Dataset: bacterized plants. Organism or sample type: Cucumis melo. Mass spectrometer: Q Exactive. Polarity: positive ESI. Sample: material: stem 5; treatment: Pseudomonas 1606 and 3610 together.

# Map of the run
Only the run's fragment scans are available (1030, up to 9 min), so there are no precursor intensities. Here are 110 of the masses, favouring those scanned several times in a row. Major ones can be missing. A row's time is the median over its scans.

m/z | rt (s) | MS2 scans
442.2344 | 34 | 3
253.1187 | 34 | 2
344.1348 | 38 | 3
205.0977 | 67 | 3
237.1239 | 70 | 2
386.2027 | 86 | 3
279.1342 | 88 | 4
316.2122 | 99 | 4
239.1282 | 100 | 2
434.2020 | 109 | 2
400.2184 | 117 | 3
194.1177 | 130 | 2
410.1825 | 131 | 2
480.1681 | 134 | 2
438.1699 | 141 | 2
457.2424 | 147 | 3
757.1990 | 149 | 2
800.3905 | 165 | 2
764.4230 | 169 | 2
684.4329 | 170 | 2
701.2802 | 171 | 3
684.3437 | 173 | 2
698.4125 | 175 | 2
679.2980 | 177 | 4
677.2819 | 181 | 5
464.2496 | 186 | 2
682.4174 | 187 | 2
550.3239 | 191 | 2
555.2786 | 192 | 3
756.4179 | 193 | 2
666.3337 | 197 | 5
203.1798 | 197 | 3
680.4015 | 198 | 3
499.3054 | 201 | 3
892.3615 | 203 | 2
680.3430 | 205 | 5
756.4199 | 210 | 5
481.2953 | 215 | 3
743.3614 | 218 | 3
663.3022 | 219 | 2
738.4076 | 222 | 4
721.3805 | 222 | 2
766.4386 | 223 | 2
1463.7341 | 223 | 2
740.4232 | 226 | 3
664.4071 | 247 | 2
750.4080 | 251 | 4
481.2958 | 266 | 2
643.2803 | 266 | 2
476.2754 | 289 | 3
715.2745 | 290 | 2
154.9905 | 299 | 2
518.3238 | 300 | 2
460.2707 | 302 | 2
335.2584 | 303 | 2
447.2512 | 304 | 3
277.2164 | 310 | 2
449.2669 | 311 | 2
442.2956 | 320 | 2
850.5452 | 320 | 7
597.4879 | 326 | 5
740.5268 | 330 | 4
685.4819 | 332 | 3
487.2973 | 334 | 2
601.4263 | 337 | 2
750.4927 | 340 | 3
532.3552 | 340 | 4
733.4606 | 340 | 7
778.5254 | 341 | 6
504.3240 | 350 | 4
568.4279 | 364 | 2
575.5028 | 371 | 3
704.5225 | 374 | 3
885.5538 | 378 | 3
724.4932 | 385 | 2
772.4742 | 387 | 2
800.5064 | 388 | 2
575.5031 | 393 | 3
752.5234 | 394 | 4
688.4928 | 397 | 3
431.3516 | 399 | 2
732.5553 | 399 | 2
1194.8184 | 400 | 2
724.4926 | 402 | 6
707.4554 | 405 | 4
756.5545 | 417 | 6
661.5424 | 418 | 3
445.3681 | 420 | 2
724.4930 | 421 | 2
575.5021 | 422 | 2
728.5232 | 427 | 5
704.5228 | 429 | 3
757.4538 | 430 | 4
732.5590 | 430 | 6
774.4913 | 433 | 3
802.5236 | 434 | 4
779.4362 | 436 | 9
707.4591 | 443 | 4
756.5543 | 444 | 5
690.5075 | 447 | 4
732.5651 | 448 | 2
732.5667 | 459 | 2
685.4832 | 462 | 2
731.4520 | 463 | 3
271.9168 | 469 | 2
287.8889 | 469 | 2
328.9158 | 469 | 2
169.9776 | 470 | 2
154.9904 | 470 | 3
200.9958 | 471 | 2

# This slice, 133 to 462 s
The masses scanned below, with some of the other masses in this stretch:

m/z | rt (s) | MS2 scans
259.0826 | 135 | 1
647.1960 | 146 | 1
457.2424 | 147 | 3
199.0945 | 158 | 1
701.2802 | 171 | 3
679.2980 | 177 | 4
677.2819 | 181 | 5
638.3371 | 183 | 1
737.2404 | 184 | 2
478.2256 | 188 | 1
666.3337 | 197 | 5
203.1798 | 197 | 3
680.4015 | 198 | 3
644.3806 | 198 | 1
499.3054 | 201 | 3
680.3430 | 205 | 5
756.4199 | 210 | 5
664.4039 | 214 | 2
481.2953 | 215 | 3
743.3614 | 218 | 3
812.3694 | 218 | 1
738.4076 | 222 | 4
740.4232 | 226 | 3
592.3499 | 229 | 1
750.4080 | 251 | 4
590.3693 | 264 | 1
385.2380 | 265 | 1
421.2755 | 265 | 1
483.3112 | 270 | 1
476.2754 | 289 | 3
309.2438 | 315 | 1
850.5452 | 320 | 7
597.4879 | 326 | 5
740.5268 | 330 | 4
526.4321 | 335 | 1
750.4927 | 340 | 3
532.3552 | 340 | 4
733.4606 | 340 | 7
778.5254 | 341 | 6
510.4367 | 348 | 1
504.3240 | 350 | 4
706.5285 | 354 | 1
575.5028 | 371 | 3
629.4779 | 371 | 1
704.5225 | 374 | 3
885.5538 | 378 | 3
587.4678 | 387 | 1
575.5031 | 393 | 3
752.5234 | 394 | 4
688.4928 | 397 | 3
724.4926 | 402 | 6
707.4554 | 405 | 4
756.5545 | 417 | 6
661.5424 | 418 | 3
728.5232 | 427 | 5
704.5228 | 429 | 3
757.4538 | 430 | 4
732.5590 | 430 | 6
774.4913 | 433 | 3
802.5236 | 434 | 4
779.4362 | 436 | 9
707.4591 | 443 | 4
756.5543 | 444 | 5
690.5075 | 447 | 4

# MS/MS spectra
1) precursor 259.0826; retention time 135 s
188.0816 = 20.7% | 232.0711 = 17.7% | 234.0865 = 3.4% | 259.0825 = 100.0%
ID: Ion formula probably C12H11N4O3+. Confidence 0.58.
Peak assignments: 188.0816: C10H10N3O+ loss of C2HNO2; 232.0711: C11H10N3O3+ loss of HCN; 259.0825: C12H11N4O3+ (precursor)

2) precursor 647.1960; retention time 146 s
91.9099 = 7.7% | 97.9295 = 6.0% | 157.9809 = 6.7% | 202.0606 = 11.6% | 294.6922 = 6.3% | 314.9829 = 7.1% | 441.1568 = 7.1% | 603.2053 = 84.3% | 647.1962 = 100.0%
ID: Ion formula probably C29H36NaO15+. Confidence 0.81.
Peak assignments: 202.0606: C10H11NaO3+•; 603.2053: C28H36NaO13+ loss of CO2; 647.1962: C29H36NaO15+ (precursor)

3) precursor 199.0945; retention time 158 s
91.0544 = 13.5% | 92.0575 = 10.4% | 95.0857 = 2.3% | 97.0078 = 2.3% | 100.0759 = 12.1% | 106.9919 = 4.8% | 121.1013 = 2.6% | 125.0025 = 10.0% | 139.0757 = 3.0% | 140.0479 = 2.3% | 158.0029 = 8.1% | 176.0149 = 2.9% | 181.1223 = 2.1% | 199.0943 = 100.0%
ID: No confident formula. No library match.

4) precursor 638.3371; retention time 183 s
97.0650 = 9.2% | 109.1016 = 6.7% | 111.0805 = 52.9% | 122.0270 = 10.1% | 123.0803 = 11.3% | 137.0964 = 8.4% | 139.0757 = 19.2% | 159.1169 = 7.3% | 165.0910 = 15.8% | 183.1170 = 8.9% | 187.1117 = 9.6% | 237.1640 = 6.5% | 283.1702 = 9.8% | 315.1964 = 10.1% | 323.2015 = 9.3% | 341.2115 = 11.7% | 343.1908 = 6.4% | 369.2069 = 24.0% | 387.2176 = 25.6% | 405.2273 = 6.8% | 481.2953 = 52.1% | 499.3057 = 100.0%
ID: C33H52NO9S+; most likely C33H51NO9S as [M+H]+. No structure assigned. Confidence 0.76.
Ranked candidates for C33H51NO9S [M+H]+: CC1(C)C(=O)C(O)CC2C1=CCC1C2(C)C(=O)CC2(C)C(C(C)(O)C(=O)CC(SCC(N)C(=O)O)C(C)(C)O)C(O)CC12C (in silico), p=0.14; not listed, p=0.86
Peak assignments: 97.0650: C6H9O+; 109.1016: C8H13+; 111.0805: C7H11O+; 122.0270: C3H8NO2S+; 123.0803: C8H11O+; 137.0964: C9H13O+; 139.0757: C8H11O2+; 159.1169: C12H15+; 165.0910: C10H13O2+; 183.1170: C14H15+; 187.1117: C13H15O+; 237.1640: C18H21+; 283.1702: C19H23O2+; 315.1964: C20H27O3+; 323.2015: C22H27O2+; 341.2115: C22H29O3+; 343.1908: C21H27O4+; 369.2069: C23H29O4+; 387.2176: C23H31O5+; 405.2273: C23H33O6+; 481.2953: C30H41O5+; 499.3057: C30H43O6+ loss of C3H9NO3S

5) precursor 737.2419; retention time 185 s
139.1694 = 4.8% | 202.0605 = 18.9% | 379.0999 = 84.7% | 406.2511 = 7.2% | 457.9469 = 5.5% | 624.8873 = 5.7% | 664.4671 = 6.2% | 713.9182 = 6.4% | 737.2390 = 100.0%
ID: Ion formula probably C36H42NaO15+. Another ion of the same compound would help confirm this. Confidence 0.66.
Peak assignments: 202.0605: C10H11NaO3+•; 379.0999: C16H20NaO9+; 737.2390: C36H42NaO15+ (precursor)

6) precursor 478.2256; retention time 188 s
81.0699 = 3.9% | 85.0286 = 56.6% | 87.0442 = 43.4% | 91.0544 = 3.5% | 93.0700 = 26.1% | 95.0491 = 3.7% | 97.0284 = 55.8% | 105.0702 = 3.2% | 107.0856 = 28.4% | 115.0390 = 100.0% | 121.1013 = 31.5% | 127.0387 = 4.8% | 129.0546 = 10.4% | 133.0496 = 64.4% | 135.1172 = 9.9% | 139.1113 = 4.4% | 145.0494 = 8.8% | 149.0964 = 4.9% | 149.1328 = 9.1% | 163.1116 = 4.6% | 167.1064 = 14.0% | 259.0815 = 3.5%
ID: Tentative formulas, best first: C25H36NO6S+ 0.67. If C25H36NO6S+: peaks explained: 167.1064 C10H15O2+, 163.1116 C11H15O+, 149.1328 C11H17+, 149.0964 C10H13O+, 145.0494 C6H9O4+, 139.1113 C9H15O+, 135.1172 C10H15+, 133.0496 C5H9O4+, 129.0546 C6H9O3+, 127.0387 C6H7O3+, 121.1013 C9H13+, 115.0390 C5H7O3+, 107.0856 C8H11+, 97.0284 C5H5O2+, 93.0700 C7H9+, 87.0442 C4H7O2+, 85.0286 C4H5O2+. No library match.

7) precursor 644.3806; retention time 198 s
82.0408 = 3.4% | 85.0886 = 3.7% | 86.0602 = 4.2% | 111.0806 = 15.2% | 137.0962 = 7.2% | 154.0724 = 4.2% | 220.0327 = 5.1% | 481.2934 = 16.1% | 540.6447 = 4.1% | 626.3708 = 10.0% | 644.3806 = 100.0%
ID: Neutral losses: H2O to 626.3708. Fragments with one fitting formula: 137.0962 C9H13O+, 111.0806 C7H11O+, 86.0602 C4H8NO+. No confident formula. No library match.

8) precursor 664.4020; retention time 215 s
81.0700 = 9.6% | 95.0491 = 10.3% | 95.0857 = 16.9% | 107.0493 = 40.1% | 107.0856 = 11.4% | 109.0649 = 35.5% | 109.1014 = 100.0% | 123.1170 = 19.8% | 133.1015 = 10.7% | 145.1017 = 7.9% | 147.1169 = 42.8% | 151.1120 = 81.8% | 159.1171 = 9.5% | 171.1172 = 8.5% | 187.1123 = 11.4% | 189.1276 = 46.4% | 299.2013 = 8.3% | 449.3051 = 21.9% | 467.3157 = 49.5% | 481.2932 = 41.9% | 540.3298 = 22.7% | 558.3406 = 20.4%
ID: Fragments with one fitting formula: 171.1172 C13H15+, 159.1171 C12H15+, 151.1120 C10H15O+, 147.1169 C11H15+, 145.1017 C11H13+, 133.1015 C10H13+, 123.1170 C9H15+, 109.1014 C8H13+, 109.0649 C7H9O+, 107.0856 C8H11+, 107.0493 C7H7O+, 95.0857 C7H11+, 95.0491 C6H7O+, 81.0700 C6H9+. No confident formula. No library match.

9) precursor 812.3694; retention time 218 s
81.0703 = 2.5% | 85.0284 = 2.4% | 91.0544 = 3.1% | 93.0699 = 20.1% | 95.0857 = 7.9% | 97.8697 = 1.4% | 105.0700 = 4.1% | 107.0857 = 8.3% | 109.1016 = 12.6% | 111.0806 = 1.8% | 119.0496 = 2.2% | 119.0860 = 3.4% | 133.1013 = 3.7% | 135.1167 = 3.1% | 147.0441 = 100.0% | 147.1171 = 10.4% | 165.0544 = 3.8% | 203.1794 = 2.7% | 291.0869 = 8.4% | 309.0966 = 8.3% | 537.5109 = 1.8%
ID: Fragments with one fitting formula: 147.1171 C11H15+, 109.1016 C8H13+, 107.0857 C8H11+, 95.0857 C7H11+, 93.0699 C7H9+. No confident formula. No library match.

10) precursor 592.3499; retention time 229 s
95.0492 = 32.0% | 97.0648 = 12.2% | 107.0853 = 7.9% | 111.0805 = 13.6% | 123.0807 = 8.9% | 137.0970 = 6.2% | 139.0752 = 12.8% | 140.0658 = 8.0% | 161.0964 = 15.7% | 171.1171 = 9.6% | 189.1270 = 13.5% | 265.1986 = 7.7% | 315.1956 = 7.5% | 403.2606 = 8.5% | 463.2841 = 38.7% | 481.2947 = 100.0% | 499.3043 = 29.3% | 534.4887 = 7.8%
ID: C32H50NO9+; most likely C32H46O9 as [M+NH4]+. No structure assigned. Confidence 0.89. Class: Steroids and steroid derivatives.
Ranked candidates for C32H46O9 [M+NH4]+: Cucurbitacin A, CC(=O)OC(C)(C)C=CC(=O)C(C)(O)C1C(O)CC2(C)C3CC=C4C(CC(O)C(=O)C4(C)C)C3(CO)C(=O)CC12C, p=0.06; CC(C)(C=CC(=O)C(C)(O)C1C(O)CC2(C)C3CC=C4C(CC(O)C(=O)C4(C)C)C3(C)C(=O)CC12C)OC(=O)CO (in silico), p=0.04; not listed, p=0.90
Peak assignments: 95.0492: C6H7O+; 97.0648: C6H9O+; 107.0853: C8H11+; 111.0805: C7H11O+; 123.0807: C8H11O+; 137.0970: C9H13O+; 139.0752: C8H11O2+; 161.0964: C11H13O+; 171.1171: C13H15+; 189.1270: C13H17O+; 315.1956: C20H27O3+; 463.2841: C30H39O4+; 481.2947: C30H41O5+; 499.3043: C30H43O6+ loss of C2H7NO3

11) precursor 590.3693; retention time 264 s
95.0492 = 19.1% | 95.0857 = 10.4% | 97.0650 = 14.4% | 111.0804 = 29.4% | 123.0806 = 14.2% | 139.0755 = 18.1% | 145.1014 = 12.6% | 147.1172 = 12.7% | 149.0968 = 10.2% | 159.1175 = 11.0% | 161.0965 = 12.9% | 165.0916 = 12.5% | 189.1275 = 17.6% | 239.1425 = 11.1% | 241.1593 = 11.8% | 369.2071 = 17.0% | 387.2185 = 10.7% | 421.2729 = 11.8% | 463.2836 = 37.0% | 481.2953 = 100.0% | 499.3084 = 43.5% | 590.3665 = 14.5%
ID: The ion is C33H52NO8+. Confidence 0.94. Class: Steroids and steroid derivatives.
Peak assignments: 95.0492: C6H7O+; 95.0857: C7H11+; 97.0650: C6H9O+; 111.0804: C7H11O+; 123.0806: C8H11O+; 139.0755: C8H11O2+; 145.1014: C11H13+; 147.1172: C11H15+; 149.0968: C10H13O+; 159.1175: C12H15+; 161.0965: C11H13O+; 165.0916: C10H13O2+; 189.1275: C13H17O+; 239.1425: C17H19O+; 241.1593: C17H21O+; 369.2071: C23H29O4+; 387.2185: C23H31O5+; 463.2836: C30H39O4+; 481.2953: C30H41O5+; 499.3084: C33H41NO3+•; 590.3665: C33H52NO8+ (precursor)

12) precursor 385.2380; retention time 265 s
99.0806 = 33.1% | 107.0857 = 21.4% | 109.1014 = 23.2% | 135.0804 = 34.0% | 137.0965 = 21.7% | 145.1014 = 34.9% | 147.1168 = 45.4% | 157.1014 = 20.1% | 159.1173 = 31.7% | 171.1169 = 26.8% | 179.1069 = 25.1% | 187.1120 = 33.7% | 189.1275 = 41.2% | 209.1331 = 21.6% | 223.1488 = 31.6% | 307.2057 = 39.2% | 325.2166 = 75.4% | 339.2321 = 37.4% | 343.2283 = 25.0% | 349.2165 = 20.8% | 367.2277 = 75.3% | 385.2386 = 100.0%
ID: Ion formula probably C24H33O4+. Confidence 0.79.
Peak assignments: 99.0806: C6H11O+; 107.0857: C8H11+; 109.1014: C8H13+; 135.0804: C9H11O+; 137.0965: C9H13O+; 145.1014: C11H13+; 147.1168: C11H15+; 157.1014: C12H13+; 159.1173: C12H15+; 171.1169: C13H15+; 179.1069: C11H15O2+; 187.1120: C13H15O+ loss of C11H18O3; 189.1275: C13H17O+ loss of C11H16O3; 209.1331: C16H17+ loss of C8H16O4; 223.1488: C17H19+ loss of C7H14O4; 307.2057: C22H27O+ loss of C2H6O3; 325.2166: C22H29O2+ loss of C2H4O2; 339.2321: C23H31O2+ loss of CH2O2; 343.2283: C22H31O3+ loss of C2H2O; 349.2165: C24H29O2+ loss of 2 H2O; 367.2277: C24H31O3+ loss of H2O; 385.2386: C24H33O4+ (precursor)

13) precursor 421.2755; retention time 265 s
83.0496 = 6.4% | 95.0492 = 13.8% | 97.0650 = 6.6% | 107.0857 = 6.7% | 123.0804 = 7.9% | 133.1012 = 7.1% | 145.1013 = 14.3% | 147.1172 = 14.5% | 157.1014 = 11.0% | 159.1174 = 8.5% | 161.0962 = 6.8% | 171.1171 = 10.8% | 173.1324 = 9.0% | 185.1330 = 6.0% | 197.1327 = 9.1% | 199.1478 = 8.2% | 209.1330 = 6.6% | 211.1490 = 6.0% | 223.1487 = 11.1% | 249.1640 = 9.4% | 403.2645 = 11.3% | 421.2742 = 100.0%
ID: The ion is C28H37O3+. Confidence 0.99.
Peak assignments: 83.0496: C5H7O+; 95.0492: C6H7O+; 97.0650: C6H9O+; 107.0857: C8H11+; 123.0804: C8H11O+; 133.1012: C10H13+; 145.1013: C11H13+; 147.1172: C11H15+; 157.1014: C12H13+; 159.1174: C12H15+; 161.0962: C11H13O+; 171.1171: C13H15+; 173.1324: C13H17+; 185.1330: C14H17+; 197.1327: C15H17+; 199.1478: C15H19+; 209.1330: C16H17+; 211.1490: C16H19+; 223.1487: C17H19+ loss of C11H18O3; 249.1640: C19H21+ loss of C9H16O3; 403.2645: C28H35O2+ loss of H2O; 421.2742: C28H37O3+ (precursor)

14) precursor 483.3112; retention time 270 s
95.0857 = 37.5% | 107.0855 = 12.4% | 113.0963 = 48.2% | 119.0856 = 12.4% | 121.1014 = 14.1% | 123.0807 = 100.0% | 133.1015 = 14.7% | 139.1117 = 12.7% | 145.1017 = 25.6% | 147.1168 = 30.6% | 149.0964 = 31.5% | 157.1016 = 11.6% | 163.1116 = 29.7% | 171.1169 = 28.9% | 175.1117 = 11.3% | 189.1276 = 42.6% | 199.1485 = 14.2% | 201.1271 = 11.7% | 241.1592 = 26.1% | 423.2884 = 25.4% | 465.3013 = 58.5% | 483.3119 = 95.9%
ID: The ion is C30H43O5+. Confidence 1.00. Class: Steroids and steroid derivatives.
Peak assignments: 95.0857: C7H11+; 107.0855: C8H11+; 113.0963: C7H13O+; 119.0856: C9H11+; 121.1014: C9H13+; 123.0807: C8H11O+; 133.1015: C10H13+; 139.1117: C9H15O+; 145.1017: C11H13+; 147.1168: C11H15+; 149.0964: C10H13O+; 157.1016: C12H13+; 163.1116: C11H15O+; 171.1169: C13H15+; 175.1117: C12H15O+; 189.1276: C13H17O+; 199.1485: C15H19+; 201.1271: C14H17O+; 241.1592: C17H21O+; 423.2884: C28H39O3+ loss of C2H4O2; 465.3013: C30H41O4+ loss of H2O; 483.3119: C30H43O5+ (precursor)

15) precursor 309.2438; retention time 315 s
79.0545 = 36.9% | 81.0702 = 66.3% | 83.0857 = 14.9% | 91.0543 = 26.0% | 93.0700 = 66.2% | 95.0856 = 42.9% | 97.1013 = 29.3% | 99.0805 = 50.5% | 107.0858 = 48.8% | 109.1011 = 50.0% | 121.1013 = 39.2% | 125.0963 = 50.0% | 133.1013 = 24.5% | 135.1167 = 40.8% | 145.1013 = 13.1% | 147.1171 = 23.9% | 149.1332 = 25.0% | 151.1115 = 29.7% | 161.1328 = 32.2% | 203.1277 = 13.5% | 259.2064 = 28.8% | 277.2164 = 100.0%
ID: The ion is C19H33O3+. Confidence 1.00. Class: Fatty Acyls.
Peak assignments: 79.0545: C6H7+; 81.0702: C6H9+; 83.0857: C6H11+; 91.0543: C7H7+; 93.0700: C7H9+; 95.0856: C7H11+; 97.1013: C7H13+; 99.0805: C6H11O+; 107.0858: C8H11+; 109.1011: C8H13+; 121.1013: C9H13+ loss of C10H20O3; 125.0963: C8H13O+ loss of C11H20O2; 133.1013: C10H13+ loss of C9H20O3; 135.1167: C10H15+ loss of C9H18O3; 145.1013: C11H13+; 147.1171: C11H15+ loss of C8H18O3; 149.1332: C11H17+ loss of C8H16O3; 151.1115: C10H15O+ loss of C9H18O2; 161.1328: C12H17+ loss of C7H16O3; 259.2064: C18H27O+; 277.2164: C18H29O2+ loss of CH4O

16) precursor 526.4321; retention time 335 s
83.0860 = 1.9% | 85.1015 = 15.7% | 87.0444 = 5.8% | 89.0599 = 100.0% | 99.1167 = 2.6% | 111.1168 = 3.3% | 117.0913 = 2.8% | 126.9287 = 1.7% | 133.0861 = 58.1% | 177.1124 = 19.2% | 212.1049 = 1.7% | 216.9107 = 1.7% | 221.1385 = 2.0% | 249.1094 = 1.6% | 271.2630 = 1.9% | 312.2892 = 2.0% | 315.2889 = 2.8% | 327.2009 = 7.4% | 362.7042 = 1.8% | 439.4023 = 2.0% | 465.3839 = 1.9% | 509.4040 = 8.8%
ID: C27H60NO8+; most likely C27H56O8 as [M+NH4]+. No structure assigned. Confidence 0.96. Class: Organooxygen compounds.
Ranked candidates for C27H56O8 [M+NH4]+: CCCCCCCCCCCCCOCCOCCOCCOCCOCCOCCOCCO, p=0.19; CCCCCCCCCCCC(C)OCCOCCOCCOCCOCCOCCOCCO (in silico), p=0.10; not listed, p=0.71
Peak assignments: 85.1015: C6H13+; 87.0444: C4H7O2+; 327.2009: C14H31O8+ loss of C13H29N; 509.4040: C27H57O8+ loss of NH3

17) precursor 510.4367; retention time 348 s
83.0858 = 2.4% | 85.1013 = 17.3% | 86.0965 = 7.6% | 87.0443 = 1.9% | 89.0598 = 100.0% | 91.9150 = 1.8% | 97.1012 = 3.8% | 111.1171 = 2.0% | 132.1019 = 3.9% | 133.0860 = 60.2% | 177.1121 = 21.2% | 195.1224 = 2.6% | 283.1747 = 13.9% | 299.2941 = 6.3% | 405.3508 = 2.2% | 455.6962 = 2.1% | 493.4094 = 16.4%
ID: C27H60NO7+; most likely C27H56O7 as [M+NH4]+. No structure assigned. Confidence 0.98.
Ranked candidates for C27H56O7 [M+NH4]+: CCCCCCCCCCCCCCCOCCOCCOCCOCCOCCOCCO, p=0.50; not listed, p=0.50
Peak assignments: 85.1013: C6H13+; 283.1747: C12H27O7+; 493.4094: C27H57O7+ loss of NH3

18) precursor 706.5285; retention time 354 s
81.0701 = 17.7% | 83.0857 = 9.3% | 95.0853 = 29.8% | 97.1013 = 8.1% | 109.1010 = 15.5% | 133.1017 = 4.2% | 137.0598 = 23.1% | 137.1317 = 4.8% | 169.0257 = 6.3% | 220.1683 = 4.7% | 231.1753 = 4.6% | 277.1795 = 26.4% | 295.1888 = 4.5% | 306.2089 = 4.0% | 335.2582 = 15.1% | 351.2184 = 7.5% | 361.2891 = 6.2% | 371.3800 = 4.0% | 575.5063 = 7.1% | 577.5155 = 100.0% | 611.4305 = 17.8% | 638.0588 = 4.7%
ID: Fragments with one fitting formula: 109.1010 C8H13+, 97.1013 C7H13+, 95.0853 C7H11+, 83.0857 C6H11+, 81.0701 C6H9+. No confident formula. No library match.

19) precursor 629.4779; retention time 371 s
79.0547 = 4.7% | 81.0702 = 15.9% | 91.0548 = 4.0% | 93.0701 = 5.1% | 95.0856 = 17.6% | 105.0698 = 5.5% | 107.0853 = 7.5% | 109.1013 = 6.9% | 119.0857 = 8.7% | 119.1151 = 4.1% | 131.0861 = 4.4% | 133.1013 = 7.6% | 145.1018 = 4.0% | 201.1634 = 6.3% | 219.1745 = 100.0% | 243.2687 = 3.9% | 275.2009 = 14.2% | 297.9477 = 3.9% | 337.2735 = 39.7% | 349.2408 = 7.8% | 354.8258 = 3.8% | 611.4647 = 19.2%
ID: Level 4: C39H65O6+.
Peak assignments: 79.0547: C6H7+; 81.0702: C6H9+; 91.0548: C7H7+; 93.0701: C7H9+; 95.0856: C7H11+; 105.0698: C8H9+; 107.0853: C8H11+; 109.1013: C8H13+; 119.0857: C9H11+; 131.0861: C10H11+; 133.1013: C10H13+; 201.1634: C15H21+; 219.1745: C15H23O+; 275.2009: C18H27O2+; 337.2735: C21H37O3+

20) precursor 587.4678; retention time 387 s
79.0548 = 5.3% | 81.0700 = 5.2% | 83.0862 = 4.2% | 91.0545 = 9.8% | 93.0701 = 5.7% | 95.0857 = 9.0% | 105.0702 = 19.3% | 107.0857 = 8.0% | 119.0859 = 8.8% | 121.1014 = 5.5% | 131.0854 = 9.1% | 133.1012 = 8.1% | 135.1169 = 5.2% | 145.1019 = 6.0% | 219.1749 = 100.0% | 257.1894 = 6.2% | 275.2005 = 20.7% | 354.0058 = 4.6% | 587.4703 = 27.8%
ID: Ion formula probably C37H63O5+. Another ion of the same compound would help confirm this. Confidence 0.75.
Peak assignments: 79.0548: C6H7+; 81.0700: C6H9+; 83.0862: C6H11+; 91.0545: C7H7+; 93.0701: C7H9+; 95.0857: C7H11+; 105.0702: C8H9+; 107.0857: C8H11+; 119.0859: C9H11+; 121.1014: C9H13+; 131.0854: C10H11+; 133.1012: C10H13+; 135.1169: C10H15+; 145.1019: C11H13+; 219.1749: C15H23O+; 257.1894: C18H25O+; 275.2005: C18H27O2+; 587.4703: C37H63O5+ (precursor)

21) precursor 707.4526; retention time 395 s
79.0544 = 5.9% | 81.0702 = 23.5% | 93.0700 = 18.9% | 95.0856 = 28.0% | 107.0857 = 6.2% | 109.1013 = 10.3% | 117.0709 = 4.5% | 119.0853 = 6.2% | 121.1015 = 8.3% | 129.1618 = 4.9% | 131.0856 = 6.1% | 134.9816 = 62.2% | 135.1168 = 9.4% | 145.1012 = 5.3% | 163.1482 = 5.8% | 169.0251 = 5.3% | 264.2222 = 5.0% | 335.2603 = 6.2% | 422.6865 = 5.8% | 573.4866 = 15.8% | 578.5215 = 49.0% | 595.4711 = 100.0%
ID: Fragments with one fitting formula: 163.1482 C12H19+, 145.1012 C11H13+, 135.1168 C10H15+, 131.0856 C10H11+, 121.1015 C9H13+, 119.0853 C9H11+, 109.1013 C8H13+, 107.0857 C8H11+, 95.0856 C7H11+, 93.0700 C7H9+, 81.0702 C6H9+, 79.0544 C6H7+. No confident formula. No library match.

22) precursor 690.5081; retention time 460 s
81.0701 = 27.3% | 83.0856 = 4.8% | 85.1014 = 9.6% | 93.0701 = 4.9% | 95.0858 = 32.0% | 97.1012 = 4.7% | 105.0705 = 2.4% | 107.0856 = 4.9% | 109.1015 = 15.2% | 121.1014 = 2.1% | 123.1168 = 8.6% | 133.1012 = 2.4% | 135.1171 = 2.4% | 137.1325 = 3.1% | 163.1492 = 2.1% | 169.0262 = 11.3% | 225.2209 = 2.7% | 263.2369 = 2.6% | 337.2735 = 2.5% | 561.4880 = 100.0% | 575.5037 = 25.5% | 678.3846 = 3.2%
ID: The ion is C37H73NO8P+. Confidence 0.99. Class: Glycerophospholipids.
Peak assignments: 81.0701: C6H9+; 83.0856: C6H11+; 85.1014: C6H13+; 93.0701: C7H9+; 95.0858: C7H11+; 97.1012: C7H13+; 107.0856: C8H11+; 109.1015: C8H13+; 123.1168: C9H15+; 169.0262: C4H10O5P+; 561.4880: C36H65O4+

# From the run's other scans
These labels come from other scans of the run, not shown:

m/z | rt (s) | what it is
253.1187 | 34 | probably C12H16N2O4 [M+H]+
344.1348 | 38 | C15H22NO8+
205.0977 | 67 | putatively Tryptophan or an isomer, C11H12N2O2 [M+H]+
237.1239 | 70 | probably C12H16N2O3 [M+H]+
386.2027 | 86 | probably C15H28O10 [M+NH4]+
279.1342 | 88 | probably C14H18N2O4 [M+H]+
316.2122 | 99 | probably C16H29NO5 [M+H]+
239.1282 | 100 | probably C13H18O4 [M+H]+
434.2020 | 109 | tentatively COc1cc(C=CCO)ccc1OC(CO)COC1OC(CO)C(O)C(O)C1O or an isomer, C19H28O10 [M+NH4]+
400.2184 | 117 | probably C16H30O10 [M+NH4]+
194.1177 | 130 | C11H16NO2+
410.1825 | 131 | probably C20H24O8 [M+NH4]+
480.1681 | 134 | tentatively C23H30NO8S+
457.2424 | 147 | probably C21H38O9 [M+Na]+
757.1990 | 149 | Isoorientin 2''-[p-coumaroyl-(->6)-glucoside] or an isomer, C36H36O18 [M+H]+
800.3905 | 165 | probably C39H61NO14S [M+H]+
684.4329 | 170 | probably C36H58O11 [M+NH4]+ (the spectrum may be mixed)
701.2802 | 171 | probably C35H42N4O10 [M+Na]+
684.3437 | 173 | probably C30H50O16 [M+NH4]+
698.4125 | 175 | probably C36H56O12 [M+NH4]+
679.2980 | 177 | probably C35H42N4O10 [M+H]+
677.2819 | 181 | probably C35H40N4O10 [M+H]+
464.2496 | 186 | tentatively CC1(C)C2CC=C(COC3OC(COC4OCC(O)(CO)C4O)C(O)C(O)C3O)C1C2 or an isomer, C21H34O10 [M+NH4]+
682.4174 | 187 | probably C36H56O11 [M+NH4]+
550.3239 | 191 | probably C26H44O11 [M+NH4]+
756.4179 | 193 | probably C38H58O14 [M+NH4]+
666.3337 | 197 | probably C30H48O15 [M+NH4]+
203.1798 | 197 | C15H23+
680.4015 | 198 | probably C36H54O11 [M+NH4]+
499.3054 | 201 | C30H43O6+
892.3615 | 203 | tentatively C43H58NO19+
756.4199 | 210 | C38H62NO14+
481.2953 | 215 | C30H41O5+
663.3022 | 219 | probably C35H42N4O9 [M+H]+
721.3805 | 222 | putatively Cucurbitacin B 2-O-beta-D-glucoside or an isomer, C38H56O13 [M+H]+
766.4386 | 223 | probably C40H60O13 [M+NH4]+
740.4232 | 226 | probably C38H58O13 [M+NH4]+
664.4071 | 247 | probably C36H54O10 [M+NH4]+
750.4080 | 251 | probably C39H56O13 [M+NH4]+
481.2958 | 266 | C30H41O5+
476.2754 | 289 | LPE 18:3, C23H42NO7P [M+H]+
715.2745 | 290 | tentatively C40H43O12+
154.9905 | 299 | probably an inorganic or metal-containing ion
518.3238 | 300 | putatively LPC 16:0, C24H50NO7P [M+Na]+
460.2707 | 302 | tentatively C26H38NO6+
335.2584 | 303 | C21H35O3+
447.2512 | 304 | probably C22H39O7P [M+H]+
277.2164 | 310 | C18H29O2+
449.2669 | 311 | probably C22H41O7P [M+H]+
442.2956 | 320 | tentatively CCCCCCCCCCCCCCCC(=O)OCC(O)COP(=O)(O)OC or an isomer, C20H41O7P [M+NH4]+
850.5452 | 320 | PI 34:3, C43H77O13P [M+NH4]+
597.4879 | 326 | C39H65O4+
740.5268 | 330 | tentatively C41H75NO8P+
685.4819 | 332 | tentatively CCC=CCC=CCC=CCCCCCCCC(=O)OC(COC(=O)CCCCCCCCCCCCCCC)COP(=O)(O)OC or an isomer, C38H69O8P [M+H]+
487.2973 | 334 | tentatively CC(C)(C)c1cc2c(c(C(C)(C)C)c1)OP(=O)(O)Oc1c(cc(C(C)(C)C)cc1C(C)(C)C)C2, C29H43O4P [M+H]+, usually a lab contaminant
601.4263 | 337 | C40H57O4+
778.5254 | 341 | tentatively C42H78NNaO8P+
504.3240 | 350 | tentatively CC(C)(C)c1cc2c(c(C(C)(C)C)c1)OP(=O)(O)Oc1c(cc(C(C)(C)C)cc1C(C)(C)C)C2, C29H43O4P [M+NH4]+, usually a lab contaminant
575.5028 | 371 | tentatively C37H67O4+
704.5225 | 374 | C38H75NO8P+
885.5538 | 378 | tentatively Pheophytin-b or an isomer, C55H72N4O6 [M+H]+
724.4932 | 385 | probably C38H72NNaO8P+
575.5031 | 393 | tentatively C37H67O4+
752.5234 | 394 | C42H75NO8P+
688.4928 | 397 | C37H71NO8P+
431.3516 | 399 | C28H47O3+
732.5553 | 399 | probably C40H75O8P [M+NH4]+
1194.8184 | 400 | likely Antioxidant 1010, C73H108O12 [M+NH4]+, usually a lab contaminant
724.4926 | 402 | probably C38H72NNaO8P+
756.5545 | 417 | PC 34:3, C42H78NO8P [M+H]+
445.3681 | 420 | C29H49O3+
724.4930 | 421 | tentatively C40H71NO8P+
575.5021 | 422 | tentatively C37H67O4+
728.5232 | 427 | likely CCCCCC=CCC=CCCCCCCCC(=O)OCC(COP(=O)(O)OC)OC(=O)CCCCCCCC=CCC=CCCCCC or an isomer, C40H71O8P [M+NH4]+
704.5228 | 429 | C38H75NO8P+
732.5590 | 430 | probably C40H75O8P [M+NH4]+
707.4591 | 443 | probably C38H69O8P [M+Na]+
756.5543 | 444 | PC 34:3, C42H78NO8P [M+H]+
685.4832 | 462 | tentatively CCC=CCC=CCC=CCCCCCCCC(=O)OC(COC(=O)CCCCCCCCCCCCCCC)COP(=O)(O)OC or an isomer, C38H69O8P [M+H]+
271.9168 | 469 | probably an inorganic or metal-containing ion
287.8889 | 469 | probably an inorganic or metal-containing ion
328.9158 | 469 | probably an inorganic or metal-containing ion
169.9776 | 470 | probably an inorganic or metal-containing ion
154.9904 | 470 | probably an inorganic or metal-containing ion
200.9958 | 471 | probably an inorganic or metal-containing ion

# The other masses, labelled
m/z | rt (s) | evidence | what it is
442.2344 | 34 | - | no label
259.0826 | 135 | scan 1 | tentatively C12H11N4O3+
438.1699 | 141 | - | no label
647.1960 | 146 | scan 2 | tentatively C29H36NaO15+
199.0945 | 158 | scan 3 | no label
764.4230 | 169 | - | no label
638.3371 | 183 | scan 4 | probably C33H51NO9S [M+H]+
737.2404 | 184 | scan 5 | tentatively C36H42NaO15+
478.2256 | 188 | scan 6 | no label
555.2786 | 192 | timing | probably [M+Na]+ of the molecule that gives 550.3239 (C26H44O11)
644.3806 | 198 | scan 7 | no label
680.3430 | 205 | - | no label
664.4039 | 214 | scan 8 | no label
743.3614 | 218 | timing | probably [M+Na]+ of the molecule that gives 721.3805 (putatively Cucurbitacin B 2-O-beta-D-glucoside or an isomer)
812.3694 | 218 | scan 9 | no label
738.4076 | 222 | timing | probably [M+NH4]+ of the molecule that gives 721.3805 (putatively Cucurbitacin B 2-O-beta-D-glucoside or an isomer)
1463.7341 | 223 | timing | probably [2M+Na]+ of the molecule that gives 721.3805 (putatively Cucurbitacin B 2-O-beta-D-glucoside or an isomer)
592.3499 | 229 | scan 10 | probably C32H46O9 [M+NH4]+
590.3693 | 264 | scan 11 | C33H52NO8+
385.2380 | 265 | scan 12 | tentatively C24H33O4+
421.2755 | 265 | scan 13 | C28H37O3+
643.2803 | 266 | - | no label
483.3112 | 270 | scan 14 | C30H43O5+
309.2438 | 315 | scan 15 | C19H33O3+
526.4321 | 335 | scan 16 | probably C27H56O8 [M+NH4]+
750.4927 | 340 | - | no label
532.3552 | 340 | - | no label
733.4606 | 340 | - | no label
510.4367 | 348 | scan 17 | probably C27H56O7 [M+NH4]+
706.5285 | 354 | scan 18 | no label
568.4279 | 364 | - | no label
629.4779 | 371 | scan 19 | C39H65O6+
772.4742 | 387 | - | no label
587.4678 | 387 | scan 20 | tentatively C37H63O5+
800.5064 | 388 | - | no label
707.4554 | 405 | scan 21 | no label
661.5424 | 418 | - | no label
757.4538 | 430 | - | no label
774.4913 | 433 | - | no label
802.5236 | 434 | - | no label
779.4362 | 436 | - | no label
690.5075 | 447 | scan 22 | C37H73NO8P+
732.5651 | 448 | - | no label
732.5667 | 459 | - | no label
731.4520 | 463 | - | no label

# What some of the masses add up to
- At 191 s, 2 masses probably come from one molecule, C26H44O11: 550.3239 [M+NH4]+ and 555.2786 [M+Na]+.
- At 222 s, 4 masses probably come from one molecule, putatively Cucurbitacin B 2-O-beta-D-glucoside or an isomer (C38H56O13): 721.3805 [M+H]+, 743.3614 [M+Na]+, 738.4076 [M+NH4]+ and 1463.7341 [2M+Na]+.